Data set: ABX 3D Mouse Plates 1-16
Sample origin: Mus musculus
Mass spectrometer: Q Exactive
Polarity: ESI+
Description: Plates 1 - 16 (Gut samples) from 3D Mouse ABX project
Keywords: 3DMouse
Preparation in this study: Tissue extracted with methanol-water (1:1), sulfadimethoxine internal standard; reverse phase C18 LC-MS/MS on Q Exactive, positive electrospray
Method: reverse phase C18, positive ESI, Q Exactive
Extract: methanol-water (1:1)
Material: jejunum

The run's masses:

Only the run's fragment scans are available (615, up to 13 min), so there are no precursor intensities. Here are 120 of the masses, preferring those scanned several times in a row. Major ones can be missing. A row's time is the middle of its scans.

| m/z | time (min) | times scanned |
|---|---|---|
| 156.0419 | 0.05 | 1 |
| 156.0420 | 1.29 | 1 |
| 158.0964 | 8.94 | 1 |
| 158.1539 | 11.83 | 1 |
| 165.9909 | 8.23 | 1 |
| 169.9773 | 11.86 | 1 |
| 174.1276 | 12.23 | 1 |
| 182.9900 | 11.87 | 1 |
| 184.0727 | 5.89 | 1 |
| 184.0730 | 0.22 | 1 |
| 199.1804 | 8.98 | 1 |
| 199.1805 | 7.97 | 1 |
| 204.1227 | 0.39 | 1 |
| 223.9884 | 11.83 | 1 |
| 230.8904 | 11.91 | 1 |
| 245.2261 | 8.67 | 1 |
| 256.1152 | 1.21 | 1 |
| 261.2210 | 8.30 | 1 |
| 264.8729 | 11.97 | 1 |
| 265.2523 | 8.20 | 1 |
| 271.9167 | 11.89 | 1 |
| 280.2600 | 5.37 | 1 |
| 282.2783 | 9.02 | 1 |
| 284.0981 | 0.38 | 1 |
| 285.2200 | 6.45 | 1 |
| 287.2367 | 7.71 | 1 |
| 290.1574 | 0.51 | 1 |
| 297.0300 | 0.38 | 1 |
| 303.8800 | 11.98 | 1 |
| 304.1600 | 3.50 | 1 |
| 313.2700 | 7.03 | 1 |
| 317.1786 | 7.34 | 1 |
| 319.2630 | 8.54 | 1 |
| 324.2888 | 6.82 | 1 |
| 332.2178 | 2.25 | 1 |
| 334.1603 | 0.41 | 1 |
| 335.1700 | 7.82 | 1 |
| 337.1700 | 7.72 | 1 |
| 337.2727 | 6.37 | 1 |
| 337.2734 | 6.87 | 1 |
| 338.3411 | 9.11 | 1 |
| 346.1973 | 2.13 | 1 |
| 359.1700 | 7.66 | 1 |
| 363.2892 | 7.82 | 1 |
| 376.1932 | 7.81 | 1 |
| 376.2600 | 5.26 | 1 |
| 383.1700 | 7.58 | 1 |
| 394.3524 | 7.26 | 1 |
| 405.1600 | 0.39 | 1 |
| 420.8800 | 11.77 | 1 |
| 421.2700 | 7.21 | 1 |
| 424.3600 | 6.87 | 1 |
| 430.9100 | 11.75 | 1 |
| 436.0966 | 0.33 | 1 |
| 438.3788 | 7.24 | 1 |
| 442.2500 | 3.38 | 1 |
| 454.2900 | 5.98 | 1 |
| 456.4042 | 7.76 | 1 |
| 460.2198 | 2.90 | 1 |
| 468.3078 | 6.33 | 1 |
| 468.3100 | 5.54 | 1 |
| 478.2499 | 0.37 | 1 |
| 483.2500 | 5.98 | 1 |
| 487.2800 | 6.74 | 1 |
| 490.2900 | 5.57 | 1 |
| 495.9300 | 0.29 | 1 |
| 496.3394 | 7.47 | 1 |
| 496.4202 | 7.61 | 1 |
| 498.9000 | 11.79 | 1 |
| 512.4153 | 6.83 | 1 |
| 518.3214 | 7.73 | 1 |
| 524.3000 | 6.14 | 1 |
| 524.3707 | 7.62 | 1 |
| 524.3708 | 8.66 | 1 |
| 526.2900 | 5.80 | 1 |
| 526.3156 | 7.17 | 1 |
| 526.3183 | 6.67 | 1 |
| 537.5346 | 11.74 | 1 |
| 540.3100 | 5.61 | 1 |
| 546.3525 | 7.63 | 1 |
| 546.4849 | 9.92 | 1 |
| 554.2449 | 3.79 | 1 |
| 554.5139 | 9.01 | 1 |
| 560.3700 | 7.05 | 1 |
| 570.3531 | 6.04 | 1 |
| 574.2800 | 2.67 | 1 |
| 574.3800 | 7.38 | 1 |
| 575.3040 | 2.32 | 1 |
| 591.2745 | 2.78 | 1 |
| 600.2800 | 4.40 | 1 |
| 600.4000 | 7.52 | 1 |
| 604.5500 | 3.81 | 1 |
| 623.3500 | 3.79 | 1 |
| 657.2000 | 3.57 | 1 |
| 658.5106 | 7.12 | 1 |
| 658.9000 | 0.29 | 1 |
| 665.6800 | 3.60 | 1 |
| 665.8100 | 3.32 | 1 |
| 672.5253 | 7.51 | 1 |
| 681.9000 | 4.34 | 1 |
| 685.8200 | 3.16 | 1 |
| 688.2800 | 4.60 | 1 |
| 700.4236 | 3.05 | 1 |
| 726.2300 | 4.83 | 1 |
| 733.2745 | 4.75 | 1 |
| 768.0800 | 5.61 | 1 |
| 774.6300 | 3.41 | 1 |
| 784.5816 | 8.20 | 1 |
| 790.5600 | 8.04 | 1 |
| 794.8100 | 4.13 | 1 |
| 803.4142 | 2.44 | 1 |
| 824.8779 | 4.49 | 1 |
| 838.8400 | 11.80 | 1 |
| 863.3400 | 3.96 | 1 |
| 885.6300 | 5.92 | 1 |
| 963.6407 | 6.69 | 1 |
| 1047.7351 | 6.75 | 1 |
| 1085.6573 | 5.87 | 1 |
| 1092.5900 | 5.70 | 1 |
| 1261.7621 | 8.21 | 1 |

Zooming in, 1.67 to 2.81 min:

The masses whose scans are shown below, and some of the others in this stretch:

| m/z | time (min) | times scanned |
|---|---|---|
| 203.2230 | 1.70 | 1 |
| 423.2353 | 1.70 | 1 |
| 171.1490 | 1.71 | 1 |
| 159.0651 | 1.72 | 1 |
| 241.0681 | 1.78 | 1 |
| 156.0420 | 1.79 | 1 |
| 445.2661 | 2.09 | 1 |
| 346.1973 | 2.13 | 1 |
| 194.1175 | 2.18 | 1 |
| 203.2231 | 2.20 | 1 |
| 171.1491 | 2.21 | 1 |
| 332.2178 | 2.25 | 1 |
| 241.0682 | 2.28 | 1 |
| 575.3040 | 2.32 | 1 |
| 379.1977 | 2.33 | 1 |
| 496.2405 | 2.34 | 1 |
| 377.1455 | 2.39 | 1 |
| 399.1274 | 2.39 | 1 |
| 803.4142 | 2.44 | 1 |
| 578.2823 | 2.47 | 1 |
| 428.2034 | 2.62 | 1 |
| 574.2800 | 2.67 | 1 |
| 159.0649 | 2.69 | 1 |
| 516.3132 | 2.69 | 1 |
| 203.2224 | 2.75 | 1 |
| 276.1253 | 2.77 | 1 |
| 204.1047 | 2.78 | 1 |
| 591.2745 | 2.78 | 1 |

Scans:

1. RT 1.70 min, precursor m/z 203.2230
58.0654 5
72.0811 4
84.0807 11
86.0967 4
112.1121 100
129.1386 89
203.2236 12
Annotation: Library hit: Spermine; C10H26N4; [M+H]+; NCCCNCCCCNCCCN.
Fragment ions: 203.2236 = C10H27N4+ precursor; 129.1386 = C7H17N2+ (*CCCCNCCCN); 84.0807 = C5H10N+; 72.0811 = C4H10N+ (loss of C6H17N3); 58.0654 = C3H8N+ (loss of C7H19N3)

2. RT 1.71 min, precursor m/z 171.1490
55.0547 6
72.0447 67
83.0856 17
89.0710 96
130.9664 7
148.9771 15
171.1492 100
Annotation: Likely formula C9H18N2O ([M+H]+, ion C9H19N2O+).
Possible structures for C9H18N2O [M+H]+ (probability): 28% 3-Cyclohexyl-1,1-dimethylurea, CN(C)C(=O)NC1CCCCC1; 72% other
Fragment ions: 171.1492 = C9H19N2O+ precursor; 89.0710 = C3H9N2O+ (loss of C6H10); 83.0856 = C6H11+ (loss of C3H8N2O); 72.0447 = C3H6NO+ (loss of C6H13N); 55.0547 = C4H7+ (loss of C5H12N2O)

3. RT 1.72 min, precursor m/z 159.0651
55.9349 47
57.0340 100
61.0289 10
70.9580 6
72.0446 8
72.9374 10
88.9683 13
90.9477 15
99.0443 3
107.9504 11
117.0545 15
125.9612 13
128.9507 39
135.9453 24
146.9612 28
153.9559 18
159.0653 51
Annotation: Tentative composition C7H11O4+. Possibly formed in the source.

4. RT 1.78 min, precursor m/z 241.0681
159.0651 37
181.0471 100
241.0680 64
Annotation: [M+Na]+ of C9H14O6; best candidate, uncertain: triacetin, CC(=O)OCC(COC(C)=O)OC(C)=O. Likely class: Glycerolipids.
Possible structures for C9H14O6 [M+Na]+ (probability): 69% triacetin, CC(=O)OCC(COC(C)=O)OC(C)=O; 31% other
Fragment ions: 241.0680 = C9H14NaO6+ precursor; 181.0471 = C7H10NaO4+ (loss of C2H4O2); 159.0651 = C7H11O4+ (loss of C2H3NaO2)

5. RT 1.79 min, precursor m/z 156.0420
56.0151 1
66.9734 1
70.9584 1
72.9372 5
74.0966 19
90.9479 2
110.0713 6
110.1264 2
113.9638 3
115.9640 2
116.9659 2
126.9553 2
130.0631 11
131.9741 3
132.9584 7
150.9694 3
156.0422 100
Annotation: Not annotated.

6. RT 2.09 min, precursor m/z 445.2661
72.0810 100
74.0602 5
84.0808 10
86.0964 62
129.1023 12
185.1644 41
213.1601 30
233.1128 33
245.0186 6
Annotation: Likely formula C20H36N4O7 ([M+H]+, ion C20H37N4O7+).
Possible structures for C20H36N4O7 [M+H]+ (probability): 9% CC(C)CC(N)C(=O)NC(C(=O)NC(C(=O)NC(CC(=O)O)C(=O)O)C(C)C)C(C)C (in silico); 4% CC(C)CC(NC(=O)C(N)C(C)C)C(=O)NC(C(=O)NC(CC(=O)O)C(=O)O)C(C)C (in silico); 87% other
Fragment ions: 233.1128 = C9H17N2O5+; 213.1601 = C11H21N2O2+; 185.1644 = C10H21N2O+; 129.1023 = C6H13N2O+; 86.0964 = C5H12N+; 84.0808 = C5H10N+; 74.0602 = C3H8NO+; 72.0810 = C4H10N+

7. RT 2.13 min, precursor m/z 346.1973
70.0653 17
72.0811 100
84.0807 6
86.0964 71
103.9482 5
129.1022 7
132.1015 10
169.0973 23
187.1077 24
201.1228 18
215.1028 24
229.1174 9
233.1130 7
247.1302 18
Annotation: Likely formula C15H27N3O6 ([M+H]+, ion C15H28N3O6+). Likely class: Polypeptides.
Possible structures for C15H27N3O6 [M+H]+ (probability): 9% Val-Asp-Ile, CCC(C)C(NC(=O)C(CC(=O)O)NC(=O)C(N)C(C)C)C(=O)O; 7% Val-Asp-Leu, CC(C)CC(NC(=O)C(CC(=O)O)NC(=O)C(N)C(C)C)C(=O)O; 84% other
Fragment ions: 233.1130 = C9H17N2O5+ (loss of C6H11NO); 229.1174 = C10H17N2O4+ (loss of C5H11NO2); 215.1028 = C9H15N2O4+ (loss of C6H13NO2); 201.1228 = C9H17N2O3+ (loss of C6H11NO3); 187.1077 = C8H15N2O3+ (loss of C7H13NO3); 169.0973 = C8H13N2O2+ (loss of C7H15NO4); 132.1015 = C6H14NO2+; 129.1022 = C6H13N2O+; 86.0964 = C5H12N+; 84.0807 = C5H10N+; 72.0811 = C4H10N+; 70.0653 = C4H8N+

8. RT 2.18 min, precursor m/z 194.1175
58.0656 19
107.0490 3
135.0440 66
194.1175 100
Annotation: [M]+ of C11H16NO2; best candidate, uncertain: (4-carboxyphenyl)methyl-trimethylazanium, C[N+](C)(C)Cc1ccc(C(=O)O)cc1.
Possible structures for C11H16NO2 [M]+ (probability): 58% (4-carboxyphenyl)methyl-trimethylazanium, C[N+](C)(C)Cc1ccc(C(=O)O)cc1; 6% (3-carboxyphenyl)methyl-trimethylazanium, C[N+](C)(C)Cc1cccc(C(=O)O)c1; 36% other
Fragment ions: 194.1175 = C11H16NO2+ precursor; 135.0440 = C8H7O2+ (loss of C3H9N); 58.0656 = C3H8N+ (loss of C8H8O2)

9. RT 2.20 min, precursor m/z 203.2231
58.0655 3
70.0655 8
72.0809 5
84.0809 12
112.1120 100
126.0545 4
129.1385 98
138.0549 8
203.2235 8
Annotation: Level 2: Spermine | C10H26N4 | [M+H]+ | NCCCNCCCCNCCCN A positional isomer or stereoisomer could give the same spectrum. (Organic nitrogen compounds / Organonitrogen compounds).
Fragment ions: 203.2235 = C10H27N4+ precursor; 129.1385 = C7H17N2+ (*CCCCNCCCN); 84.0809 = C5H10N+; 72.0809 = C4H10N+ (loss of C6H17N3); 70.0655 = C4H8N+; 58.0655 = C3H8N+ (loss of C7H19N3)

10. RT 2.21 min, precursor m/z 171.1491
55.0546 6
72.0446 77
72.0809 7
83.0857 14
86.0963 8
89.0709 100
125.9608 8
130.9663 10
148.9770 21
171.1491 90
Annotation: Likely formula C9H18N2O ([M+H]+, ion C9H19N2O+).
Possible structures for C9H18N2O [M+H]+ (probability): 27% 3-Cyclohexyl-1,1-dimethylurea, CN(C)C(=O)NC1CCCCC1; 73% other
Fragment ions: 171.1491 = C9H19N2O+ precursor; 89.0709 = C3H9N2O+ (loss of C6H10); 86.0963 = C5H12N+ (loss of C4H7NO); 83.0857 = C6H11+ (loss of C3H8N2O); 72.0809 = C4H10N+ (loss of C5H9NO); 72.0446 = C3H6NO+ (loss of C6H13N); 55.0546 = C4H7+ (loss of C5H12N2O)

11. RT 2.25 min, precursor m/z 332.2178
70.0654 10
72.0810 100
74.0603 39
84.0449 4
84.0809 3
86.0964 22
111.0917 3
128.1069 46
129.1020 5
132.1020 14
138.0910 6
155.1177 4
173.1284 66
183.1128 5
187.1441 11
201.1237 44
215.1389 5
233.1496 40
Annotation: Likely formula C15H29N3O5 ([M+H]+, ion C15H30N3O5+). Likely class: Polypeptides.
Possible structures for C15H29N3O5 [M+H]+ (probability): 16% Val-Thr-Leu, CC(C)CC(NC(=O)C(NC(=O)C(N)C(C)C)C(C)O)C(=O)O; 6% Val-Thr-Ile, CCC(C)C(NC(=O)C(NC(=O)C(N)C(C)C)C(C)O)C(=O)O; 78% other
Fragment ions: 233.1496 = C10H21N2O4+ (loss of C5H9NO); 215.1389 = C10H19N2O3+ (loss of C5H11NO2); 201.1237 = C9H17N2O3+ (loss of C6H13NO2); 187.1441 = C9H19N2O2+ (loss of C6H11NO3); 183.1128 = C9H15N2O2+ (loss of C6H15NO3); 173.1284 = C8H17N2O2+ (loss of C7H13NO3); 138.0910 = C8H12NO+ (loss of C7H18N2O4); 132.1020 = C6H14NO2+; 129.1020 = C6H13N2O+; 128.1069 = C7H14NO+; 86.0964 = C5H12N+; 74.0603 = C3H8NO+; 72.0810 = C4H10N+; 70.0654 = C4H8N+

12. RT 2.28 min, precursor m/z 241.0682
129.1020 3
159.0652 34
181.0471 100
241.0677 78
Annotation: [M+Na]+ of C9H14O6; best candidate, uncertain: triacetin, CC(=O)OCC(COC(C)=O)OC(C)=O. Likely class: Glycerolipids.
Possible structures for C9H14O6 [M+Na]+ (probability): 69% triacetin, CC(=O)OCC(COC(C)=O)OC(C)=O; 31% other
Fragment ions: 241.0677 = C9H14NaO6+ precursor; 181.0471 = C7H10NaO4+ (loss of C2H4O2); 159.0652 = C7H11O4+ (loss of C2H3NaO2)

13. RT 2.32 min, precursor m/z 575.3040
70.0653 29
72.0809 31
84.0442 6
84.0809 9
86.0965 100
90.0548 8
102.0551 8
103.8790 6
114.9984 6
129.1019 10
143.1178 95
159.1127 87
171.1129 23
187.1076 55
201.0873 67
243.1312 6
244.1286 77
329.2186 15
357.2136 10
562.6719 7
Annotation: Ranked ion formulas (unconfirmed): C24H43N6O10+, score 0.09. Small ions: 171.1129 C8H15N2O2+, 159.1127 C7H15N2O2+, 143.1178 C7H15N2O+, 102.0551 C4H8NO2+, 90.0548 C3H8NO2+, 86.0965 C5H12N+, 84.0809 C5H10N+, 84.0442 C4H6NO+, 72.0809 C4H10N+, 70.0653 C4H8N+. Commonly read as 86.0965 (leucine or isoleucine immonium), 70.0653 (proline immonium), though other structures fit.

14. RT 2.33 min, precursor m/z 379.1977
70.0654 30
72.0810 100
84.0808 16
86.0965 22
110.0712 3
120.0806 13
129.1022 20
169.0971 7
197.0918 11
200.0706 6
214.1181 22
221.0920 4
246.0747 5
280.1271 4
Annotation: [M+H]+ of C18H26N4O5; a weak lead is Val-Asn-Phe, CC(C)C(N)C(=O)NC(CC(N)=O)C(=O)NC(Cc1ccccc1)C(=O)O or something close to it.
Fragment ions: 214.1181 = C9H16N3O3+ (loss of C9H11NO2); 200.0706 = C12H10NO2+ (loss of C6H17N3O3); 197.0918 = C9H13N2O3+ (loss of C9H14N2O2); 169.0971 = C8H13N2O2+; 129.1022 = C6H13N2O+; 120.0806 = C8H10N+; 86.0965 = C5H12N+; 84.0808 = C5H10N+; 72.0810 = C4H10N+; 70.0654 = C4H8N+

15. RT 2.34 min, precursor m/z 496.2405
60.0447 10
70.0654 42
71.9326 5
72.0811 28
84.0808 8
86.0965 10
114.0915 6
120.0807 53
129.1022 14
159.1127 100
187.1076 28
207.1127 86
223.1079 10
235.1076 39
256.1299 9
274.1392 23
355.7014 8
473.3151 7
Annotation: Likely formula C22H33N5O8 ([M+H]+, ion C22H34N5O8+). Likely class: Polypeptides.
Possible structures for C22H33N5O8 [M+H]+ (probability): 22% CC(C)C(NC(=O)C(N)CO)C(=O)NC(CO)C(=O)NC(Cc1ccccc1)C(=O)NCC(=O)O (in silico); 78% other
Fragment ions: 274.1392 = C11H20N3O5+; 256.1299 = C11H18N3O4+; 235.1076 = C12H15N2O3+; 223.1079 = C11H15N2O3+; 207.1127 = C11H15N2O2+; 187.1076 = C8H15N2O3+; 159.1127 = C7H15N2O2+; 129.1022 = C6H13N2O+; 120.0807 = C8H10N+; 114.0915 = C6H12NO+; 86.0965 = C5H12N+; 84.0808 = C5H10N+; 72.0811 = C4H10N+; 70.0654 = C4H8N+; 60.0447 = C2H6NO+

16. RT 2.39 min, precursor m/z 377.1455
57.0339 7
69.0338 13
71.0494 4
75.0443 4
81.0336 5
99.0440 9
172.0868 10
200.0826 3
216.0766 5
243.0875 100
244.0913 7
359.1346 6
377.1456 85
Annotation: Neutral formula C17H20N4O6 ([M+H]+); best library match Riboflavin, SMILES Cc1cc2c(cc1C)nc1c(=O)[nH]c(=O)nc-1n2CC(O)C(O)C(O)CO. (Pteridines and derivatives).
Fragment ions: 377.1456 = C17H21N4O6+ precursor; 359.1346 = C17H19N4O5+ (loss of H2O); 243.0875 = C12H11N4O2+ (*n1c2nc(=O)[nH]c(=O)c-2nc2cc(C)c(C)cc21); 216.0766 = C11H10N3O2+ (loss of C6H11NO4); 200.0826 = C11H10N3O+ (loss of C6H11NO5); 172.0868 = C10H10N3+; 99.0440 = C5H7O2+; 81.0336 = C5H5O+; 75.0443 = C3H7O2+; 71.0494 = C4H7O+; 69.0338 = C4H5O+; 57.0339 = C3H5O+

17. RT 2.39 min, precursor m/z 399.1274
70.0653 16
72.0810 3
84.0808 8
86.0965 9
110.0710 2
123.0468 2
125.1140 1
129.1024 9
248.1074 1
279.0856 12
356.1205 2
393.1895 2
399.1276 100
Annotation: Elutes with scan 16, and together they fit one molecule, C17H20N4O6, as [M+H]+ there and [M+Na]+ here. [M+Na]+ of C17H20N4O6, probably Riboflavin, Cc1cc2nc3c(=O)[nH]c(=O)nc-3n(CC(O)C(O)C(O)CO)c2cc1C. Likely class: Pteridines and derivatives.
Possible structures for C17H20N4O6 [M+Na]+ (probability): 81% Riboflavin, Cc1cc2nc3c(=O)[nH]c(=O)nc-3n(CC(O)C(O)C(O)CO)c2cc1C; 19% other
Fragment ions: 399.1276 = C17H20N4NaO6+ precursor; 356.1205 = C16H19N3NaO5+ (loss of HNCO); 129.1024 = C6H13N2O+; 110.0710 = C5H8N3+; 86.0965 = C5H12N+; 84.0808 = C5H10N+; 72.0810 = C4H10N+; 70.0653 = C4H8N+

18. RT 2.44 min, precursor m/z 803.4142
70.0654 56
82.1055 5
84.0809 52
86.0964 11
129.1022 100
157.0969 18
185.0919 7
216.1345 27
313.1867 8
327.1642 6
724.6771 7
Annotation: Small ions: 129.1022 C6H13N2O+, 86.0964 C5H12N+, 84.0809 C5H10N+, 70.0654 C4H8N+. Commonly read as 84.0809 (lysine or pipecolate immonium), 70.0654 (proline immonium), though other structures fit.

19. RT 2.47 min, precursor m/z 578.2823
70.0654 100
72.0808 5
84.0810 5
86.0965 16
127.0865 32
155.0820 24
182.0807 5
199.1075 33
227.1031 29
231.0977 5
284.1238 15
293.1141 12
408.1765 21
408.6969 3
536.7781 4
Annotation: Tentative composition C27H40N5O9+.
Possible structures for C27H39N5O9 [M+H]+ (probability): 8% CCC(C)C(N)C(=O)NCC(=O)N1CCCC1C(=O)NC(CCC(=O)O)C(=O)NC(Cc1ccc(O)cc1)C(=O)O (in silico); 5% CCC(C)C(NC(=O)C(CCC(=O)O)NC(=O)C1CCCN1C(=O)CN)C(=O)NC(Cc1ccc(O)cc1)C(=O)O (in silico); 87% other
Fragment ions: 408.1765 = C19H26N3O7+ (loss of C8H14N2O2); 293.1141 = C14H17N2O5+; 284.1238 = C12H18N3O5+; 231.0977 = C9H15N2O5+; 227.1031 = C10H15N2O4+; 199.1075 = C9H15N2O3+; 182.0807 = C9H12NO3+; 155.0820 = C7H11N2O2+; 127.0865 = C6H11N2O+; 86.0965 = C5H12N+; 84.0810 = C5H10N+; 72.0808 = C4H10N+; 70.0654 = C4H8N+

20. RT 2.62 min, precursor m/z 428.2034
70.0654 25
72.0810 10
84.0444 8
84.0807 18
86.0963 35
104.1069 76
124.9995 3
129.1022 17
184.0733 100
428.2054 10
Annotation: Likely the lipid LPC 9:1;O2 (C17H34NO9P, [M+H]+).
Fragment ions: 428.2054 = C17H35NO9P+ precursor; 184.0733 = C5H15NO4P+; 104.1069 = C5H14NO+; 86.0963 = C5H12N+; 84.0807 = C5H10N+; 84.0444 = C4H6NO+; 72.0810 = C4H10N+; 70.0654 = C4H8N+

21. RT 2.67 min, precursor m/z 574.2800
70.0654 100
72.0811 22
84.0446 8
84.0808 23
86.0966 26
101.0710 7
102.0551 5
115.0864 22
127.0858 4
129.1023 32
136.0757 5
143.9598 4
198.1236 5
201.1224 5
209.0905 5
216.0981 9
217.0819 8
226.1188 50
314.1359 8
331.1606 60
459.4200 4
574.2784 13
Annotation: Likely formula C23H39N7O10 ([M+H]+, ion C23H40N7O10+). Likely class: Polypeptides.
Fragment ions: 574.2784 = C23H40N7O10+ precursor; 226.1188 = C10H16N3O3+; 217.0819 = C8H13N2O5+; 216.0981 = C8H14N3O4+; 201.1224 = C9H17N2O3+; 198.1236 = C9H16N3O2+; 136.0757 = C8H10NO+; 129.1023 = C6H13N2O+; 127.0858 = C6H11N2O+; 115.0864 = C5H11N2O+; 102.0551 = C4H8NO2+; 101.0710 = C4H9N2O+; 86.0966 = C5H12N+; 84.0808 = C5H10N+; 84.0446 = C4H6NO+; 72.0811 = C4H10N+; 70.0654 = C4H8N+

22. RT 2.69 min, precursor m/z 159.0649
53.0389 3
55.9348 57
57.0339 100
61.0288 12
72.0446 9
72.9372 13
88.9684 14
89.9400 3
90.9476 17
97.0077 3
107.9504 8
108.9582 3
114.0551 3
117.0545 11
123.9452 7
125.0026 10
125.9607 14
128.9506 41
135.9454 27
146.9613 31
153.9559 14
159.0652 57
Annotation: Tentative composition C7H11O4+.

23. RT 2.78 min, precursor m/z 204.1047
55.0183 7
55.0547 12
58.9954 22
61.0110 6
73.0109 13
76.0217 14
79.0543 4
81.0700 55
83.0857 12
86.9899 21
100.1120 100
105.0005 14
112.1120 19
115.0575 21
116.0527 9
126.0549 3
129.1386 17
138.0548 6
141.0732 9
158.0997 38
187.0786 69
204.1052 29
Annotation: The ion is C9H18NO2S+. Likely class: Carboxylic acids and derivatives.
Fragment ions: 204.1052 = C9H18NO2S+ precursor; 187.0786 = C9H15O2S+ (loss of NH3); 158.0997 = C8H16NS+ (loss of CH2O2); 141.0732 = C8H13S+ (loss of CH5NO2); 116.0527 = C5H10NS+ (loss of C4H8O2); 115.0575 = C6H11S+ (loss of C3H7NO2); 112.1120 = C7H14N+ (loss of C2H4O2S); 105.0005 = C3H5O2S+ (loss of C6H13N); 100.1120 = C6H14N+ (loss of C3H4O2S); 86.9899 = C3H3OS+ (loss of C6H15NO); 83.0857 = C6H11+ (loss of C3H7NO2S); 81.0700 = C6H9+ (loss of C3H9NO2S); 79.0543 = C6H7+; 76.0217 = C2H6NS+ (loss of C7H12O2); 73.0109 = C3H5S+ (loss of C6H13NO2); 61.0110 = C2H5S+ (loss of C7H13NO2); 58.9954 = C2H3S+ (loss of C7H15NO2); 55.0547 = C4H7+ (loss of C5H11NO2S); 55.0183 = C3H3O+ (loss of C6H15NOS)

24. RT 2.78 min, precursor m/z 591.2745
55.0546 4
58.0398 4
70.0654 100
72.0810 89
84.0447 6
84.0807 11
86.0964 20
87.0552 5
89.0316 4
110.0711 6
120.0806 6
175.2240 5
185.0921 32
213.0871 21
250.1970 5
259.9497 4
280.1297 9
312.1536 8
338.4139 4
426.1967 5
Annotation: Likely formula C27H38N6O9 ([M+H]+, ion C27H39N6O9+).
Possible structures for C27H38N6O9 [M+H]+ (probability): 21% CC(C)C(NC(=O)C1CCCN1C(=O)C(N)CC(=O)O)C(=O)NC(CC(N)=O)C(=O)NC(Cc1ccccc1)C(=O)O (in silico); 79% other
Fragment ions: 426.1967 = C18H28N5O7+ (loss of C9H11NO2); 280.1297 = C13H18N3O4+; 213.0871 = C9H13N2O4+; 185.0921 = C8H13N2O3+; 120.0806 = C8H10N+; 110.0711 = C5H8N3+; 87.0552 = C3H7N2O+; 86.0964 = C5H12N+; 84.0807 = C5H10N+; 84.0447 = C4H6NO+; 72.0810 = C4H10N+; 70.0654 = C4H8N+

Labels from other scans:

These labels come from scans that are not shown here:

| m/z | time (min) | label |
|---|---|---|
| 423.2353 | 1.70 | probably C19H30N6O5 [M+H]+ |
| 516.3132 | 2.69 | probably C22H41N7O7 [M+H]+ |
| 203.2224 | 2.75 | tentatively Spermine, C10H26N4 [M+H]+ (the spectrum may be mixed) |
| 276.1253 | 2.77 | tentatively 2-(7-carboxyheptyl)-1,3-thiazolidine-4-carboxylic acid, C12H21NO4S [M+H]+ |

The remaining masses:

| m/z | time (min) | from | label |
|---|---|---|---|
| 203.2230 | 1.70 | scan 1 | putatively Spermine, C10H26N4 [M+H]+ |
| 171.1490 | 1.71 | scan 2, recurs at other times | probably C9H18N2O [M+H]+ (perhaps background, or a peak's tail) |
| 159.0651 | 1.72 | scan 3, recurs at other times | tentatively C7H11O4+ (perhaps background, or a peak's tail) |
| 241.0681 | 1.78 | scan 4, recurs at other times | tentatively triacetin, C9H14O6 [M+Na]+ (perhaps background, or a peak's tail) |
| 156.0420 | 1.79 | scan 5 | unassigned |
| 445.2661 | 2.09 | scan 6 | probably C20H36N4O7 [M+H]+ |
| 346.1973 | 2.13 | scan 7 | probably C15H27N3O6 [M+H]+ |
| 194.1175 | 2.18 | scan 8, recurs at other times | tentatively (4-carboxyphenyl)methyl-trimethylazanium, C11H16NO2 [M]+, usually a lab contaminant (perhaps background, or a peak's tail) |
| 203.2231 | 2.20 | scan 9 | putatively Spermine, C10H26N4 [M+H]+ |
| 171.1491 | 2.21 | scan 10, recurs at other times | probably C9H18N2O [M+H]+ (perhaps background, or a peak's tail) |
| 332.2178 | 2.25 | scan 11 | probably C15H29N3O5 [M+H]+ |
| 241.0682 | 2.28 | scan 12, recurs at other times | tentatively triacetin, C9H14O6 [M+Na]+ (perhaps background, or a peak's tail) |
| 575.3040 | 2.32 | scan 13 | unassigned |
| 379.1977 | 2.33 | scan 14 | tentatively Val-Asn-Phe or an isomer, C18H26N4O5 [M+H]+ |
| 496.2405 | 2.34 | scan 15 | probably C22H33N5O8 [M+H]+ |
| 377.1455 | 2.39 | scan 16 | putatively Riboflavin, C17H20N4O6 [M+H]+ |
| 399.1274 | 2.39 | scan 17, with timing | probably [M+Na]+ of the molecule that gives 377.1455 (putatively Riboflavin) |
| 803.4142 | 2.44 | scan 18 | unassigned |
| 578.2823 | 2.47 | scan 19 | tentatively C27H40N5O9+ |
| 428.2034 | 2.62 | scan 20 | likely LPC 9:1;O2, C17H34NO9P [M+H]+ |
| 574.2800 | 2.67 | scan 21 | probably C23H39N7O10 [M+H]+ |
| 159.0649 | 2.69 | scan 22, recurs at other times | tentatively C7H11O4+ (perhaps background, or a peak's tail) |
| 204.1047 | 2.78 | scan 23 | C9H18NO2S+ |
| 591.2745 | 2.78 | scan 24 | probably C27H38N6O9 [M+H]+ |

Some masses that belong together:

- At 2.39 min, 2 masses probably come from one molecule, putatively Riboflavin (C17H20N4O6): 377.1455 [M+H]+ and 399.1274 [M+Na]+.